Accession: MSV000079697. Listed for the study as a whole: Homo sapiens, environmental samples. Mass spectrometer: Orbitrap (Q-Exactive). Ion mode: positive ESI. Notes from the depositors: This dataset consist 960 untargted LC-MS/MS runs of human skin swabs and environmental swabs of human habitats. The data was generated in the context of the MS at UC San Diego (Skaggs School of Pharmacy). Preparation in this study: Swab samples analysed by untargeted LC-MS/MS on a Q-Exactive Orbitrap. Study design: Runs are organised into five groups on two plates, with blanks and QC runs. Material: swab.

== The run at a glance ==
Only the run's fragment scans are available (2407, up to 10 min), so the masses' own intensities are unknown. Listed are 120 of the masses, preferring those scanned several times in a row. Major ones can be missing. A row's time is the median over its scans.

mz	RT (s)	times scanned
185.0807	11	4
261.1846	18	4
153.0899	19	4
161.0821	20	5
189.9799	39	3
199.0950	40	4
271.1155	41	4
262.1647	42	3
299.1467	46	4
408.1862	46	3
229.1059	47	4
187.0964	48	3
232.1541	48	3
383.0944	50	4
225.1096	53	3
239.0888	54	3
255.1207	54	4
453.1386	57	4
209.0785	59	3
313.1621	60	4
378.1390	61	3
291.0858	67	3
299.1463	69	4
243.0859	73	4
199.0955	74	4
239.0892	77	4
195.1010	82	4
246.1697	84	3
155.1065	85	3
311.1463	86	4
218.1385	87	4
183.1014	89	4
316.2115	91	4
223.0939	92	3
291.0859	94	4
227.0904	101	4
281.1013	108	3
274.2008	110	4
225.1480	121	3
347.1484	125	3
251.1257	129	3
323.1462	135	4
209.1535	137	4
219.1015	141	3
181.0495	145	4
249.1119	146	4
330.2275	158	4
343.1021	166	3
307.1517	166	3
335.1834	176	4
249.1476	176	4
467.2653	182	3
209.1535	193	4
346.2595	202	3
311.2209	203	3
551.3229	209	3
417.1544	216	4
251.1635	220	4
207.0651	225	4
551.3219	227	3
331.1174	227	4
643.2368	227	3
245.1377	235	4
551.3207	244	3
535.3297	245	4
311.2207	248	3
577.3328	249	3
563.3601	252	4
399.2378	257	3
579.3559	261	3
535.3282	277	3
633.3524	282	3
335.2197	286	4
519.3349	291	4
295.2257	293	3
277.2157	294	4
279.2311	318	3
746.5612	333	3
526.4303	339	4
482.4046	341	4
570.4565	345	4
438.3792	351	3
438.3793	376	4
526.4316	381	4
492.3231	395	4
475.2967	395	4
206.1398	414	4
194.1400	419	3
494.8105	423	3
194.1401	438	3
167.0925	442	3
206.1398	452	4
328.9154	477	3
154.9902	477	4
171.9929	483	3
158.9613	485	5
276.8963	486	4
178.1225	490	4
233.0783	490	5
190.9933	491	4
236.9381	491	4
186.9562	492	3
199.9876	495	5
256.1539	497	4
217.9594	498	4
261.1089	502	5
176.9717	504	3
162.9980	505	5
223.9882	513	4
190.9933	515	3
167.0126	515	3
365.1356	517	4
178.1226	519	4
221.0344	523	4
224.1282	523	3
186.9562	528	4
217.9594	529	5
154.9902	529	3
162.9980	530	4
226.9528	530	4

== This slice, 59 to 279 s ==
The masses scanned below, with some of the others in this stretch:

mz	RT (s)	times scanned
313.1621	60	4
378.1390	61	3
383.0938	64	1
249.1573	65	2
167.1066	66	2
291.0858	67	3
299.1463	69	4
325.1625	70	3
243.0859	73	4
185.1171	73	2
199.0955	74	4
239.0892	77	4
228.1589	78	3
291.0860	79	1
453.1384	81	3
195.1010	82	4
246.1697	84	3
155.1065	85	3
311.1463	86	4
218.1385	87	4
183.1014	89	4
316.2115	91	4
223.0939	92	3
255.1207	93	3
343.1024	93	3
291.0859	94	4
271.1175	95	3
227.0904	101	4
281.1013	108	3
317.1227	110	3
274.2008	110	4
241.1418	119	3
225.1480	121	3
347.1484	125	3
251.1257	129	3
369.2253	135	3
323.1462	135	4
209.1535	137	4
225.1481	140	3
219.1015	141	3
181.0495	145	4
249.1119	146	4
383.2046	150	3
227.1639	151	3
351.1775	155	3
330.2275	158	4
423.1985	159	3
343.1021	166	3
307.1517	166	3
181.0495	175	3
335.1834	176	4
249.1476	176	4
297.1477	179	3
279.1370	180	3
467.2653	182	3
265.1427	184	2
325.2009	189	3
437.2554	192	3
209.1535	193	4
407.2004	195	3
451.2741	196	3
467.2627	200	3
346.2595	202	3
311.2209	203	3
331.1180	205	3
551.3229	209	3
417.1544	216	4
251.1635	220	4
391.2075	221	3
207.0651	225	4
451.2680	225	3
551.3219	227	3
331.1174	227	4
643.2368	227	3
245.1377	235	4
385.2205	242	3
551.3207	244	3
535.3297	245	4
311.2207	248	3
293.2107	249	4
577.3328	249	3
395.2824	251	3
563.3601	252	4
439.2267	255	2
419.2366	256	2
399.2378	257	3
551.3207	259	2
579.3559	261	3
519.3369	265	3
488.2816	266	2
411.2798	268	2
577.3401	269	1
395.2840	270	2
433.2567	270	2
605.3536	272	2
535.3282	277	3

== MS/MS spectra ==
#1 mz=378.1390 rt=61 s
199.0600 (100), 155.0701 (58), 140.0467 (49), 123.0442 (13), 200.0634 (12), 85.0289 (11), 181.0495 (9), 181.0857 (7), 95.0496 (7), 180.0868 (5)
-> [M+NH4]+ of C15H20O10: Glucosyringic acid, COc1cc(C(=O)O)cc(OC)c1OC1OC(CO)C(O)C(O)C1O, or an isomer much like it. Estimated probability 0.94.
Peak assignments:
85.0289 = C4H5O2+
95.0496 = C6H7O+
123.0442 = C7H7O2+
140.0467 = C7H8O3+•
155.0701 = C8H11O3+
180.0868 = C6H14NO5+ (C9H10O5 lost)
181.0495 = C9H9O4+ (C6H15NO6 lost)
181.0857 = C10H13O3+ (C5H11NO7 lost)
199.0600 = C9H11O5+ (C6H13NO5 lost)
Candidates for C15H20O10 [M+NH4]+, with the chance of each:
Glucosyringic acid, COc1cc(C(=O)O)cc(OC)c1OC1OC(CO)C(O)C(O)C1O 0.40
Benzoic acid + 1O, 2MeO, O-Hex, COc1cc(C(=O)OC2OC(CO)C(O)C(O)C2O)cc(OC)c1O 0.12
none of these 0.48

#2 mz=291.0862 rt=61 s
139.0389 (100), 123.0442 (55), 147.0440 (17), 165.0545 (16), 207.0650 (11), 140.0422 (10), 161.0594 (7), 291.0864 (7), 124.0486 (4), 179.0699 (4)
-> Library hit: epicatechin; C15H14O6; [M+H]+; Oc1cc(O)c2c(c1)OC(c1ccc(O)c(O)c1)C(O)C2. Alternative with the same formula: 3`,4,4`,5,7-Pentahydroxyflavan (Oc1cc(O)c2c(c1)OC(c1ccc(O)c(O)c1)CC2O). (Flavonoids).
Peak assignments:
123.0442 = C7H7O2+ (C8H8O4 lost)
139.0389 = C7H7O3+ (C8H8O3 lost)
147.0440 = C9H7O2+ (C6H8O4 lost)
161.0594 = C10H9O2+ (C5H6O4 lost)
165.0545 = C9H9O3+ (C6H6O3 lost)
179.0699 = C10H11O3+ (C5H4O3 lost)
207.0650 = C11H11O4+ (C4H4O2 lost)
291.0864 = C15H15O6+ (precursor)

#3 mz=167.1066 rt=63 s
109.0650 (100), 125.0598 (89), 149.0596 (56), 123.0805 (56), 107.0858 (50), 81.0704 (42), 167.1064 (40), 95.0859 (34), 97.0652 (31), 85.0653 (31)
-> Ion C10H15O2+, likely [M+H]+ of C10H14O2; structure open. Estimated probability 0.91.
Peak assignments:
81.0704 = C6H9+ (C4H6O2 lost)
85.0653 = C5H9O+ (C5H6O lost)
95.0859 = C7H11+ (C3H4O2 lost)
97.0652 = C6H9O+ (C4H6O lost)
107.0858 = C8H11+ (C2H4O2 lost)
109.0650 = C7H9O+ (C3H6O lost)
125.0598 = C7H9O2+ (C3H6 lost)
167.1064 = C10H15O2+ (precursor)

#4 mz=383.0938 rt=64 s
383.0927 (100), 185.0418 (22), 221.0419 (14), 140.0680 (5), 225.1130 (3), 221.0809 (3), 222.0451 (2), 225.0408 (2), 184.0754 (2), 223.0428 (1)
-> Elutes with scan 1, and together they fit one molecule, C15H20O10, as [M+NH4]+ there and [M+Na]+ here. That would make the ion C15H20NaO10+.
Peak assignments:
185.0418 = C6H10NaO5+ (C9H10O5 lost)
221.0419 = C9H10NaO5+ (C6H10O5 lost)
221.0809 = C12H13O4+ (C3H7NaO6 lost)
223.0428 = C5H12NaO8+ (C10H8O2 lost)
225.1130 = C12H17O4+ (C3H3NaO6 lost)
383.0927 = C15H20NaO10+ (precursor)
Candidates for C15H20O10 [M+Na]+, with the chance of each:
Benzoic acid + 1O, 2MeO, O-Hex, COc1cc(C(=O)OC2OC(CO)C(O)C(O)C2O)cc(OC)c1O 0.10
Glucosyringic acid, COc1cc(C(=O)O)cc(OC)c1OC1OC(CO)C(O)C(O)C1O 0.08
none of these 0.82

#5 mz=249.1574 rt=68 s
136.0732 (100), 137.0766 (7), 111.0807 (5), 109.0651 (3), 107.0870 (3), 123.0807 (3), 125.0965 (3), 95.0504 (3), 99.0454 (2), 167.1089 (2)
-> The ion is C12H22N2NaO2+. Estimated probability 0.99.
Peak assignments:
111.0807 = C7H11O+ (C5H11N2NaO lost)
136.0732 = C6H11NNaO+ (C6H11NO lost)

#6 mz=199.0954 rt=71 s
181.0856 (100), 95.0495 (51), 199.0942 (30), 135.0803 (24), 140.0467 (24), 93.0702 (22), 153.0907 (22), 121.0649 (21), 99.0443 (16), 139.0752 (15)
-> The ion is C10H15O4+. Estimated probability 1.00.
Peak assignments:
93.0702 = C7H9+ (C3H6O4 lost)
95.0495 = C6H7O+ (C4H8O3 lost)
99.0443 = C5H7O2+ (C5H8O2 lost)
121.0649 = C8H9O+ (C2H6O3 lost)
139.0752 = C8H11O2+ (C2H4O2 lost)
140.0467 = C7H8O3+•
181.0856 = C10H13O3+ (H2O lost)
199.0942 = C10H15O4+ (precursor)

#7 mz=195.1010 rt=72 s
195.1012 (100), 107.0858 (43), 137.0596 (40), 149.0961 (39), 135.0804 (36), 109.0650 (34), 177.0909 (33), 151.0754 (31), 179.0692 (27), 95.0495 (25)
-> The ion is C11H15O3+. Estimated probability 1.00.
Peak assignments:
95.0495 = C6H7O+ (C5H8O2 lost)
107.0858 = C8H11+ (C3H4O3 lost)
109.0650 = C7H9O+ (C4H6O2 lost)
137.0596 = C8H9O2+ (C3H6O lost)
151.0754 = C9H11O2+ (C2H4O lost)
177.0909 = C11H13O2+ (H2O lost)
195.1012 = C11H15O3+ (precursor)

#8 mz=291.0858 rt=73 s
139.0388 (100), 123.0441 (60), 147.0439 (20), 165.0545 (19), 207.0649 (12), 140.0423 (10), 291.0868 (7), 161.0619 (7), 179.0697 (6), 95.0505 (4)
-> [M+H]+, C15H14O6, Oc1cc(O)c2c(c1)OC(c1ccc(O)c(O)c1)C(O)C2, epicatechin [level 2] Ambiguous: 3`,4,4`,5,7-Pentahydroxyflavan (Oc1cc(O)c2c(c1)OC(c1ccc(O)c(O)c1)CC2O) fits too. Compound class: Phenylpropanoids and polyketides / Flavonoids.
Peak assignments:
123.0441 = C7H7O2+ (C8H8O4 lost)
139.0388 = C7H7O3+ (C8H8O3 lost)
147.0439 = C9H7O2+ (C6H8O4 lost)
165.0545 = C9H9O3+ (C6H6O3 lost)
179.0697 = C10H11O3+ (C5H4O3 lost)
207.0649 = C11H11O4+ (C4H4O2 lost)
291.0868 = C15H15O6+ (precursor)

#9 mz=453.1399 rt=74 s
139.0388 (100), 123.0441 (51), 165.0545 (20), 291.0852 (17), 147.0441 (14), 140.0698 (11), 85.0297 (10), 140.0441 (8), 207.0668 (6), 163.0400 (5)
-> Ion C21H25O11+, likely [M+H]+ of C21H24O11; structure open. Estimated probability 0.98. Class: Flavonoids.
Peak assignments:
123.0441 = C7H7O2+
139.0388 = C7H7O3+
147.0441 = C9H7O2+
165.0545 = C9H9O3+
291.0852 = C15H15O6+ (C6H10O5 lost)
Candidates for C21H24O11 [M+H]+, with the chance of each:
Catechin 7-O-glucopyranoside, OCC1OC(Oc2cc(O)c3c(c2)OC(c2ccc(O)c(O)c2)C(O)C3)C(O)C(O)C1O 0.50
Catechin-5-O-glucoside, OCC1OC(Oc2cc(O)cc3c2CC(O)C(c2ccc(O)c(O)c2)O3)C(O)C(O)C1O 0.17
Catechin 4'-O-glucopyranoside, OCC1OC(Oc2ccc(C3Oc4cc(O)cc(O)c4CC3O)cc2O)C(O)C(O)C1O 0.07
Catechin 3'-glucoside, OCC1OC(Oc2cc(C3Oc4cc(O)cc(O)c4CC3O)ccc2O)C(O)C(O)C1O 0.05
none of these 0.21

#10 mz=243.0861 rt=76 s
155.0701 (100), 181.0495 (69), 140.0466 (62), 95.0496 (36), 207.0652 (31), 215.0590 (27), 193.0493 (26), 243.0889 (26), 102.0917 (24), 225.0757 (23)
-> Ion C11H15O6+, likely [M+H]+ of C11H14O6; structure open. Estimated probability 0.94.
Peak assignments:
95.0496 = C6H7O+ (C5H8O5 lost)
140.0466 = C7H8O3+•
155.0701 = C8H11O3+ (C3H4O3 lost)
181.0495 = C9H9O4+ (C2H6O2 lost)
193.0493 = C10H9O4+
207.0652 = C11H11O4+ (2 H2O lost)
225.0757 = C11H13O5+ (H2O lost)
243.0889 = C11H15O6+ (precursor)
Candidates for C11H14O6 [M+H]+, with the chance of each:
2,3-dihydroxy-1-(4-hydroxy-3,5-dimethoxyphenyl)propan-1-one, COc1cc(C(=O)C(O)CO)cc(OC)c1O 0.48
methyl 2-hydroxy-2-(4-hydroxy-3,5-dimethoxyphenyl)acetate, COC(=O)C(O)c1cc(OC)c(O)c(OC)c1 0.04
none of these 0.48

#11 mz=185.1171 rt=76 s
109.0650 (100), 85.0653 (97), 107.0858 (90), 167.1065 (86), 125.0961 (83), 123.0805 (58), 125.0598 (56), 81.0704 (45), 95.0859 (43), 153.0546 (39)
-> The ion is C10H17O3+. Estimated probability 0.99.
Peak assignments:
81.0704 = C6H9+ (C4H8O3 lost)
85.0653 = C5H9O+ (C5H8O2 lost)
95.0859 = C7H11+ (C3H6O3 lost)
107.0858 = C8H11+ (C2H6O3 lost)
109.0650 = C7H9O+ (C3H8O2 lost)
125.0598 = C7H9O2+ (C3H8O lost)
167.1065 = C10H15O2+ (H2O lost)

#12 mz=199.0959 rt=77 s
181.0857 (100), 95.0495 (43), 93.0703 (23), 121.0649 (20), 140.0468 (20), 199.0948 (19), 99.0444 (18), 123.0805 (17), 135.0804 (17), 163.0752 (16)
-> The ion is C10H15O4+. Estimated probability 1.00.
Peak assignments:
93.0703 = C7H9+ (C3H6O4 lost)
95.0495 = C6H7O+ (C4H8O3 lost)
99.0444 = C5H7O2+ (C5H8O2 lost)
121.0649 = C8H9O+ (C2H6O3 lost)
140.0468 = C7H8O3+•
163.0752 = C10H11O2+ (2 H2O lost)
181.0857 = C10H13O3+ (H2O lost)
199.0948 = C10H15O4+ (precursor)

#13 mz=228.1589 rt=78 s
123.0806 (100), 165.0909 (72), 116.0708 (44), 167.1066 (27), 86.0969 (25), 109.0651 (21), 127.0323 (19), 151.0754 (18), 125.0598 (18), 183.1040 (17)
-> The ion is C12H22NO3+. Estimated probability 1.00.
Peak assignments:
109.0651 = C7H9O+ (C5H13NO2 lost)
125.0598 = C7H9O2+ (C5H13NO lost)
151.0754 = C9H11O2+
165.0909 = C10H13O2+
167.1066 = C10H15O2+ (C2H7NO lost)

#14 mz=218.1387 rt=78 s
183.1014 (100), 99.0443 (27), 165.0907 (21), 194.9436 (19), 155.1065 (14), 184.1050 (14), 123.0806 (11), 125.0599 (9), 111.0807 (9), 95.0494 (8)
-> Ion C10H20NO4+, likely [M+NH4]+ of C10H16O4; structure open. Estimated probability 0.97.
Peak assignments:
95.0494 = C6H7O+
99.0443 = C5H7O2+ (C5H13NO2 lost)
111.0807 = C7H11O+ (C3H9NO3 lost)
125.0599 = C7H9O2+
155.1065 = C9H15O2+ (CH5NO2 lost)
165.0907 = C10H13O2+ (2 H2O + NH3 lost)
183.1014 = C10H15O3+ (H2O + NH3 lost)
Candidates for C10H16O4 [M+NH4]+, with the chance of each:
6,9-dioxo-decanoic acid, CC(=O)CCC(=O)CCCCC(=O)O 0.17
none of these 0.83

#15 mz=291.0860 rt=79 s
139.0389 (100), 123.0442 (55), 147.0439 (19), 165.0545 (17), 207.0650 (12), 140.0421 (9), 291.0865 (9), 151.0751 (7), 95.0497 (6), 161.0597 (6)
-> C15H14O6, seen as [M+H]+. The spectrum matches epicatechin, Oc1cc(O)c2c(c1)OC(c1ccc(O)c(O)c1)C(O)C2 (MSI level 2). Ambiguous: 3`,4,4`,5,7-Pentahydroxyflavan (Oc1cc(O)c2c(c1)OC(c1ccc(O)c(O)c1)CC2O) fits too. Compound class: Phenylpropanoids and polyketides / Flavonoids.
Peak assignments:
95.0497 = C6H7O+ (C9H8O5 lost)
123.0442 = C7H7O2+ (C8H8O4 lost)
139.0389 = C7H7O3+ (C8H8O3 lost)
147.0439 = C9H7O2+ (C6H8O4 lost)
161.0597 = C10H9O2+ (C5H6O4 lost)
165.0545 = C9H9O3+ (C6H6O3 lost)
207.0650 = C11H11O4+ (C4H4O2 lost)
291.0865 = C15H15O6+ (precursor)

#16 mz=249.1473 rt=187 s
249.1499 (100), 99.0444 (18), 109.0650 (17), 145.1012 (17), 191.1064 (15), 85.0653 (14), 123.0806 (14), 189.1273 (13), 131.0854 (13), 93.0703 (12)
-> The ion is C15H21O3+. This scan alone may not settle the call. Estimated probability 0.91.
Peak assignments:
85.0653 = C5H9O+ (C10H12O2 lost)
93.0703 = C7H9+ (C8H12O3 lost)
99.0444 = C5H7O2+ (C10H14O lost)
109.0650 = C7H9O+ (C8H12O2 lost)
131.0854 = C10H11+ (C5H10O3 lost)
145.1012 = C11H13+ (C4H8O3 lost)
189.1273 = C13H17O+ (C2H4O2 lost)
191.1064 = C12H15O2+ (C3H6O lost)
249.1499 = C15H21O3+ (precursor)

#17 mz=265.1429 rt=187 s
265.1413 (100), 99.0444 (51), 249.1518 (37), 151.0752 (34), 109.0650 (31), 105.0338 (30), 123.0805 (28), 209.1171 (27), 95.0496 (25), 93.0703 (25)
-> Low-mass fragments fit 109.0650 C7H9O+, 99.0444 C5H7O2+, 95.0496 C6H7O+, 93.0703 C7H9+.

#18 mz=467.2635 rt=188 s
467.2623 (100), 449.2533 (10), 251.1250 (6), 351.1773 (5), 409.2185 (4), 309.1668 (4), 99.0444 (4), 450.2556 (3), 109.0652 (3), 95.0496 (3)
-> Ion C23H40NaO8+, likely [M+Na]+ of C23H40O8; structure open. This scan alone may not settle the call. Estimated probability 0.71.
Peak assignments:
95.0496 = C6H7O+
99.0444 = C5H7O2+
109.0652 = C7H9O+
251.1250 = C12H20NaO4+
309.1668 = C15H26NaO5+ (C8H14O3 lost)
351.1773 = C17H28NaO6+ (C6H12O2 lost)
409.2185 = C20H34NaO7+ (C3H6O lost)
449.2533 = C23H38NaO7+ (H2O lost)
467.2623 = C23H40NaO8+ (precursor)

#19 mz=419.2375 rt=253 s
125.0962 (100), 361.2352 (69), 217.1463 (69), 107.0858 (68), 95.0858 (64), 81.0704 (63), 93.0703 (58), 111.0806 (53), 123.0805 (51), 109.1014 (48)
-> Low-mass fragments fit 111.0806 C7H11O+, 109.1014 C8H13+, 107.0858 C8H11+, 95.0858 C7H11+, 93.0703 C7H9+, 81.0704 C6H9+. Tentative formulas, best first: C19H35N2O8+, score 0.32.

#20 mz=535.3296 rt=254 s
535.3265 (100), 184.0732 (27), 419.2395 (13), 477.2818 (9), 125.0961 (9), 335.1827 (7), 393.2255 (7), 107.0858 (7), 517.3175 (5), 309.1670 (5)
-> Low-mass fragments fit 107.0858 C8H11+.

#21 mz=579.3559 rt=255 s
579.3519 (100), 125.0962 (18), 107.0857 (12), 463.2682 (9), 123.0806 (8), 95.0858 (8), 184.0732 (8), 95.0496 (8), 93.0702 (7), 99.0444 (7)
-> Low-mass fragments fit 107.0857 C8H11+, 99.0444 C5H7O2+, 95.0858 C7H11+, 95.0496 C6H7O+, 93.0702 C7H9+.

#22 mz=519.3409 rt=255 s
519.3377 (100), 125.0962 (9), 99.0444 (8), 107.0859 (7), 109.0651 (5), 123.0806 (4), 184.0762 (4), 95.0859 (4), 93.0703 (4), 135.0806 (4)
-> Tentative formulas, best first: C29H47N2O6+, score 0.56. Assuming C29H47N2O6+: fragments: 184.0762 C12H10NO+, 109.0651 C7H9O+, 107.0859 C8H11+, 99.0444 C5H7O2+, 95.0859 C7H11+, 93.0703 C7H9+.

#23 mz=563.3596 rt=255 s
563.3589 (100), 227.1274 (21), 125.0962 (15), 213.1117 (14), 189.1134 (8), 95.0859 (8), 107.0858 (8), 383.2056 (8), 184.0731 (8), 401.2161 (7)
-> Low-mass fragments fit 107.0858 C8H11+, 95.0859 C7H11+.

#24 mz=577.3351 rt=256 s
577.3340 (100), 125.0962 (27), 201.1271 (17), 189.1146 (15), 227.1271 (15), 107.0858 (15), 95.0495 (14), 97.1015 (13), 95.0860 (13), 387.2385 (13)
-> Low-mass fragments fit 107.0858 C8H11+, 97.1015 C7H13+, 95.0860 C7H11+, 95.0495 C6H7O+.

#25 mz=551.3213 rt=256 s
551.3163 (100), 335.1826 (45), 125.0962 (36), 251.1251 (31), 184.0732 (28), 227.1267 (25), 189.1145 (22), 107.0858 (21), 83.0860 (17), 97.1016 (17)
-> Low-mass fragments fit 107.0858 C8H11+, 97.1016 C7H13+, 83.0860 C6H11+. Tentative formulas, best first: C31H43N4O5+, score 0.13.

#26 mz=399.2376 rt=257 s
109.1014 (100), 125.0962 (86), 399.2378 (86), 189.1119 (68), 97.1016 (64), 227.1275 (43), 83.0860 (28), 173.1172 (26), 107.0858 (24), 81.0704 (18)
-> Ion C21H35O7+, likely [M+H]+ of C21H34O7; structure open. Estimated probability 0.72.
Peak assignments:
81.0704 = C6H9+
83.0860 = C6H11+
97.1016 = C7H13+
107.0858 = C8H11+
109.1014 = C8H13+
173.1172 = C9H17O3+
189.1119 = C9H17O4+
227.1275 = C12H19O4+ (C9H16O3 lost)
399.2378 = C21H35O7+ (precursor)

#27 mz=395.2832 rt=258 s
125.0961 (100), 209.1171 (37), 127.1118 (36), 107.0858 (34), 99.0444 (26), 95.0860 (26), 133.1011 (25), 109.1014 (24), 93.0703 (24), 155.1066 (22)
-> Low-mass fragments fit 127.1118 C8H15O+, 109.1014 C8H13+, 107.0858 C8H11+, 99.0444 C5H7O2+, 95.0860 C7H11+, 93.0703 C7H9+. Tentative formulas, best first: C20H43O5S+, score 0.22.

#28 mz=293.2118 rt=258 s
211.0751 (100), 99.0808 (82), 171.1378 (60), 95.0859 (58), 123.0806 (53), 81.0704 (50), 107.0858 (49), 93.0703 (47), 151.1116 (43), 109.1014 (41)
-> The ion is C18H29O3+. Estimated probability 0.94.
Peak assignments:
81.0704 = C6H9+
93.0703 = C7H9+
95.0859 = C7H11+ (C11H18O3 lost)
99.0808 = C6H11O+ (C12H18O2 lost)
107.0858 = C8H11+ (C10H18O3 lost)
109.1014 = C8H13+ (C10H16O3 lost)
151.1116 = C10H15O+ (C8H14O2 lost)
171.1378 = C10H19O2+ (C8H10O lost)

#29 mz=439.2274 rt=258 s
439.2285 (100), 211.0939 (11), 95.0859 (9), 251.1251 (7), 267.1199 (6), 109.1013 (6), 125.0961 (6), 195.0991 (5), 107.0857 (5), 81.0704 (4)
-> Ion C21H36NaO8+, likely [M+Na]+ of C21H36O8; structure open. This scan alone may not settle the call. Estimated probability 0.77.
Peak assignments:
81.0704 = C6H9+
95.0859 = C7H11+
107.0857 = C8H11+
109.1013 = C8H13+
195.0991 = C9H16NaO3+
211.0939 = C9H16NaO4+
251.1251 = C12H20NaO4+ (C9H16O4 lost)
267.1199 = C12H20NaO5+ (C9H16O3 lost)
439.2285 = C21H36NaO8+ (precursor)

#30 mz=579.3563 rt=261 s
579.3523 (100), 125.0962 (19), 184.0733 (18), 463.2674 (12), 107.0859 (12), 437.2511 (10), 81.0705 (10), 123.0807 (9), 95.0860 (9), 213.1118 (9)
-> Low-mass fragments fit 107.0859 C8H11+, 95.0860 C7H11+, 81.0705 C6H9+. Tentative formulas, best first: C30H51N4O5S+, score 0.20.

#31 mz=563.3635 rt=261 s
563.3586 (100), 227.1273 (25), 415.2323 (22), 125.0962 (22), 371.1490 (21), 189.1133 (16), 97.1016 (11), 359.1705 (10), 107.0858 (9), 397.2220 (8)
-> Low-mass fragments fit 107.0858 C8H11+, 97.1016 C7H13+.

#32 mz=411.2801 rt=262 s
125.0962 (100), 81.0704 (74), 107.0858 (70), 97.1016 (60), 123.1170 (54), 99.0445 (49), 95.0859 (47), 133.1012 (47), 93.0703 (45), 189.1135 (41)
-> Low-mass fragments fit 123.1170 C9H15+, 107.0858 C8H11+, 99.0445 C5H7O2+, 97.1016 C7H13+, 95.0859 C7H11+, 93.0703 C7H9+, 81.0704 C6H9+.

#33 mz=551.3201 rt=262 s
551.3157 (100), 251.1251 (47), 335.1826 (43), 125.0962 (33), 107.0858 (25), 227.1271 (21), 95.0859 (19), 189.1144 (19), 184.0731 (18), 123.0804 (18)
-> Low-mass fragments fit 107.0858 C8H11+, 95.0859 C7H11+.

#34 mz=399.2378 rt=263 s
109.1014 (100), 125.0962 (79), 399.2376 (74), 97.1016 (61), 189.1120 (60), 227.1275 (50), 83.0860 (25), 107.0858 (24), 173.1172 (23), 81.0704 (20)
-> Ion C21H35O7+, likely [M+H]+ of C21H34O7; structure open. Estimated probability 0.72.
Peak assignments:
81.0704 = C6H9+
83.0860 = C6H11+
97.1016 = C7H13+
107.0858 = C8H11+
109.1014 = C8H13+
173.1172 = C9H17O3+
189.1120 = C9H17O4+
227.1275 = C12H19O4+ (C9H16O3 lost)
399.2376 = C21H35O7+ (precursor)

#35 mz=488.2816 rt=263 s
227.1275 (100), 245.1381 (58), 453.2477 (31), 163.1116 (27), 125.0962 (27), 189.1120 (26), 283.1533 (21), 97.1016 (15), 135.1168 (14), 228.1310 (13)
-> Low-mass fragments fit 135.1168 C10H15+, 97.1016 C7H13+.

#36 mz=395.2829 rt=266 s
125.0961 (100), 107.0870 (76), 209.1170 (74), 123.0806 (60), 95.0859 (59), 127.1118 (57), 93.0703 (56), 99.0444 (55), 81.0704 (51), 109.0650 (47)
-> Low-mass fragments fit 127.1118 C8H15O+, 109.0650 C7H9O+, 99.0444 C5H7O2+, 95.0859 C7H11+, 93.0703 C7H9+, 81.0704 C6H9+.

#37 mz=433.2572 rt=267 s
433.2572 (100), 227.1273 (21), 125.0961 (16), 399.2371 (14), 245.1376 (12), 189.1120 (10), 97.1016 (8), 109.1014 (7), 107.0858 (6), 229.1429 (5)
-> Low-mass fragments fit 109.1014 C8H13+, 107.0858 C8H11+, 97.1016 C7H13+.

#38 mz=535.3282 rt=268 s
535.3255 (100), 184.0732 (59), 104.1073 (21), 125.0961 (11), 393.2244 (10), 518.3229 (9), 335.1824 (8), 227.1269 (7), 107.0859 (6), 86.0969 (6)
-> Low-mass fragments fit 107.0859 C8H11+, 104.1073 C5H14NO+, 86.0969 C5H12N+. Possible markers: 104.1073 (choline). Tentative formulas, best first: C31H43N4O4+, score 0.16.

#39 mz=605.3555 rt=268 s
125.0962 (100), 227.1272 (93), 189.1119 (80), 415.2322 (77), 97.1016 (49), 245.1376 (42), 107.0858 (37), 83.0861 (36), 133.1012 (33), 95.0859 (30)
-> Ion C30H53O12+, likely [M+H]+ of C30H52O12; structure open. Estimated probability 0.81.
Peak assignments:
83.0861 = C6H11+
95.0859 = C7H11+
97.1016 = C7H13+
107.0858 = C8H11+
189.1119 = C9H17O4+
227.1272 = C12H19O4+
245.1376 = C12H21O5+
415.2322 = C21H35O8+ (C9H18O4 lost)

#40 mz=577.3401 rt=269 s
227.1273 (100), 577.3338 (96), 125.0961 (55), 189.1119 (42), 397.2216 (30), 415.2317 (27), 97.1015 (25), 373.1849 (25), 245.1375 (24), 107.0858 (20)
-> Low-mass fragments fit 107.0858 C8H11+, 97.1015 C7H13+. Tentative formulas, best first: C29H53O9S+, score 0.27.

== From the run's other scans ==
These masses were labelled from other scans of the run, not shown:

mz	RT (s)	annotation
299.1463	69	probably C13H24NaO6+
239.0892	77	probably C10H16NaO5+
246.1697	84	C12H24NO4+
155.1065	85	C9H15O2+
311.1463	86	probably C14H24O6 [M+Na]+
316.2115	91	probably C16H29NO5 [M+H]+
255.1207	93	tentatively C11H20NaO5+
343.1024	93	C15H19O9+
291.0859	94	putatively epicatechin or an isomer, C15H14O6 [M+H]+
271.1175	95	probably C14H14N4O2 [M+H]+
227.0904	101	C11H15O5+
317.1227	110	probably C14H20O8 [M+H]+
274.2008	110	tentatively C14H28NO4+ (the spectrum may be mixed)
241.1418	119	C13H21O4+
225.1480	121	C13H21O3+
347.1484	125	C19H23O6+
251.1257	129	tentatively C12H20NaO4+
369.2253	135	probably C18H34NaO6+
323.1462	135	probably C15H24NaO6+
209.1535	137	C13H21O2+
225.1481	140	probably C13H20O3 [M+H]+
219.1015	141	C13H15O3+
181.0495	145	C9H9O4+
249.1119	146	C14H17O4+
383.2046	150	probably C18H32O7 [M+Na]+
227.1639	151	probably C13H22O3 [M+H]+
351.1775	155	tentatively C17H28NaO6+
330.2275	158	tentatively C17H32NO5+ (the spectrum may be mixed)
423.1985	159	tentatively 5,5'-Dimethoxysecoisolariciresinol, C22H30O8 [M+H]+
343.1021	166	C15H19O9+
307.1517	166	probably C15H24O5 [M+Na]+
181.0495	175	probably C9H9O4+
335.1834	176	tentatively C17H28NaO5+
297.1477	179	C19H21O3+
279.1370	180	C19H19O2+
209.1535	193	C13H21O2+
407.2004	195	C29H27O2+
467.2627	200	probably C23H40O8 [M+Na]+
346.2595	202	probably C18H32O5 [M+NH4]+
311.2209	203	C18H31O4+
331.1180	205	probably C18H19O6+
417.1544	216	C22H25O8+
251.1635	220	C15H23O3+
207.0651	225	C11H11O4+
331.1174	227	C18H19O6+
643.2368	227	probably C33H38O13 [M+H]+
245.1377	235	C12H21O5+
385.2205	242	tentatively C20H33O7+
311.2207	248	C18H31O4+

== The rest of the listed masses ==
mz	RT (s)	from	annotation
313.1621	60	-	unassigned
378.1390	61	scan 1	Glucosyringic acid or an isomer, C15H20O10 [M+NH4]+
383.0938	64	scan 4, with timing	probably [M+Na]+ of the molecule that gives 378.1390 (Glucosyringic acid or an isomer)
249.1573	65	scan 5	C12H22N2NaO2+
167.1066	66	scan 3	probably C10H14O2 [M+H]+
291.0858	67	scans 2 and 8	putatively epicatechin or an isomer, C15H14O6 [M+H]+
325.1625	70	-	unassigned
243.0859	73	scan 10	probably C11H14O6 [M+H]+
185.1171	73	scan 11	C10H17O3+
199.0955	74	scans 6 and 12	C10H15O4+
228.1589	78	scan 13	C12H22NO3+
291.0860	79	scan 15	putatively epicatechin or an isomer, C15H14O6 [M+H]+
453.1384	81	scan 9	probably C21H24O11 [M+H]+
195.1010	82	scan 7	C11H15O3+
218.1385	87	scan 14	probably C10H16O4 [M+NH4]+
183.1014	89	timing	probably [M+H-H2O]+ of the molecule that gives 218.1385 (C10H16O4)
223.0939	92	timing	probably [M+Na]+ of the molecule that gives 218.1385 (C10H16O4)
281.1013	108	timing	probably [M+H-2H2O]+ of the molecule that gives 317.1227 (C14H20O8)
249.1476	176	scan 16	probably C15H21O3+
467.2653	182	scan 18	probably C23H40O8 [M+Na]+
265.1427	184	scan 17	unassigned
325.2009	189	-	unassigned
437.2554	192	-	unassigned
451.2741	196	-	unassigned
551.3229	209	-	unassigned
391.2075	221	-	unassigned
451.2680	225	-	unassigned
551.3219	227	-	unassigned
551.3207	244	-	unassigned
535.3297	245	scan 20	unassigned
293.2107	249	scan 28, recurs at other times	C18H29O3+ (perhaps background, or a peak's tail)
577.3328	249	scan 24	unassigned
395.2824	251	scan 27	unassigned
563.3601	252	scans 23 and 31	unassigned
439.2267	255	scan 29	probably C21H36O8 [M+Na]+
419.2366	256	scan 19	unassigned
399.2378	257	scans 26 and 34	probably C21H34O7 [M+H]+
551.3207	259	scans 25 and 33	unassigned
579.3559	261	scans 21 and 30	unassigned
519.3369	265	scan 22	unassigned
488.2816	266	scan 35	unassigned
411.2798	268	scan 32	unassigned
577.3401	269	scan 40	unassigned
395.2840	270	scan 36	unassigned
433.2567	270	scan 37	unassigned
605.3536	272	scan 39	probably C30H52O12 [M+H]+
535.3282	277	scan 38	unassigned

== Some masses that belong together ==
- At 61 s, 2 masses probably come from one molecule, Glucosyringic acid or an isomer (C15H20O10): 378.1390 [M+NH4]+ and 383.0938 [M+Na]+.
- At 87 s, 3 masses probably come from one molecule, C10H16O4: 218.1385 [M+NH4]+, 223.0939 [M+Na]+ and 183.1014 [M+H-H2O]+.
- At 110 s, 2 masses probably come from one molecule, C14H20O8: 317.1227 [M+H]+ and 281.1013 [M+H-2H2O]+.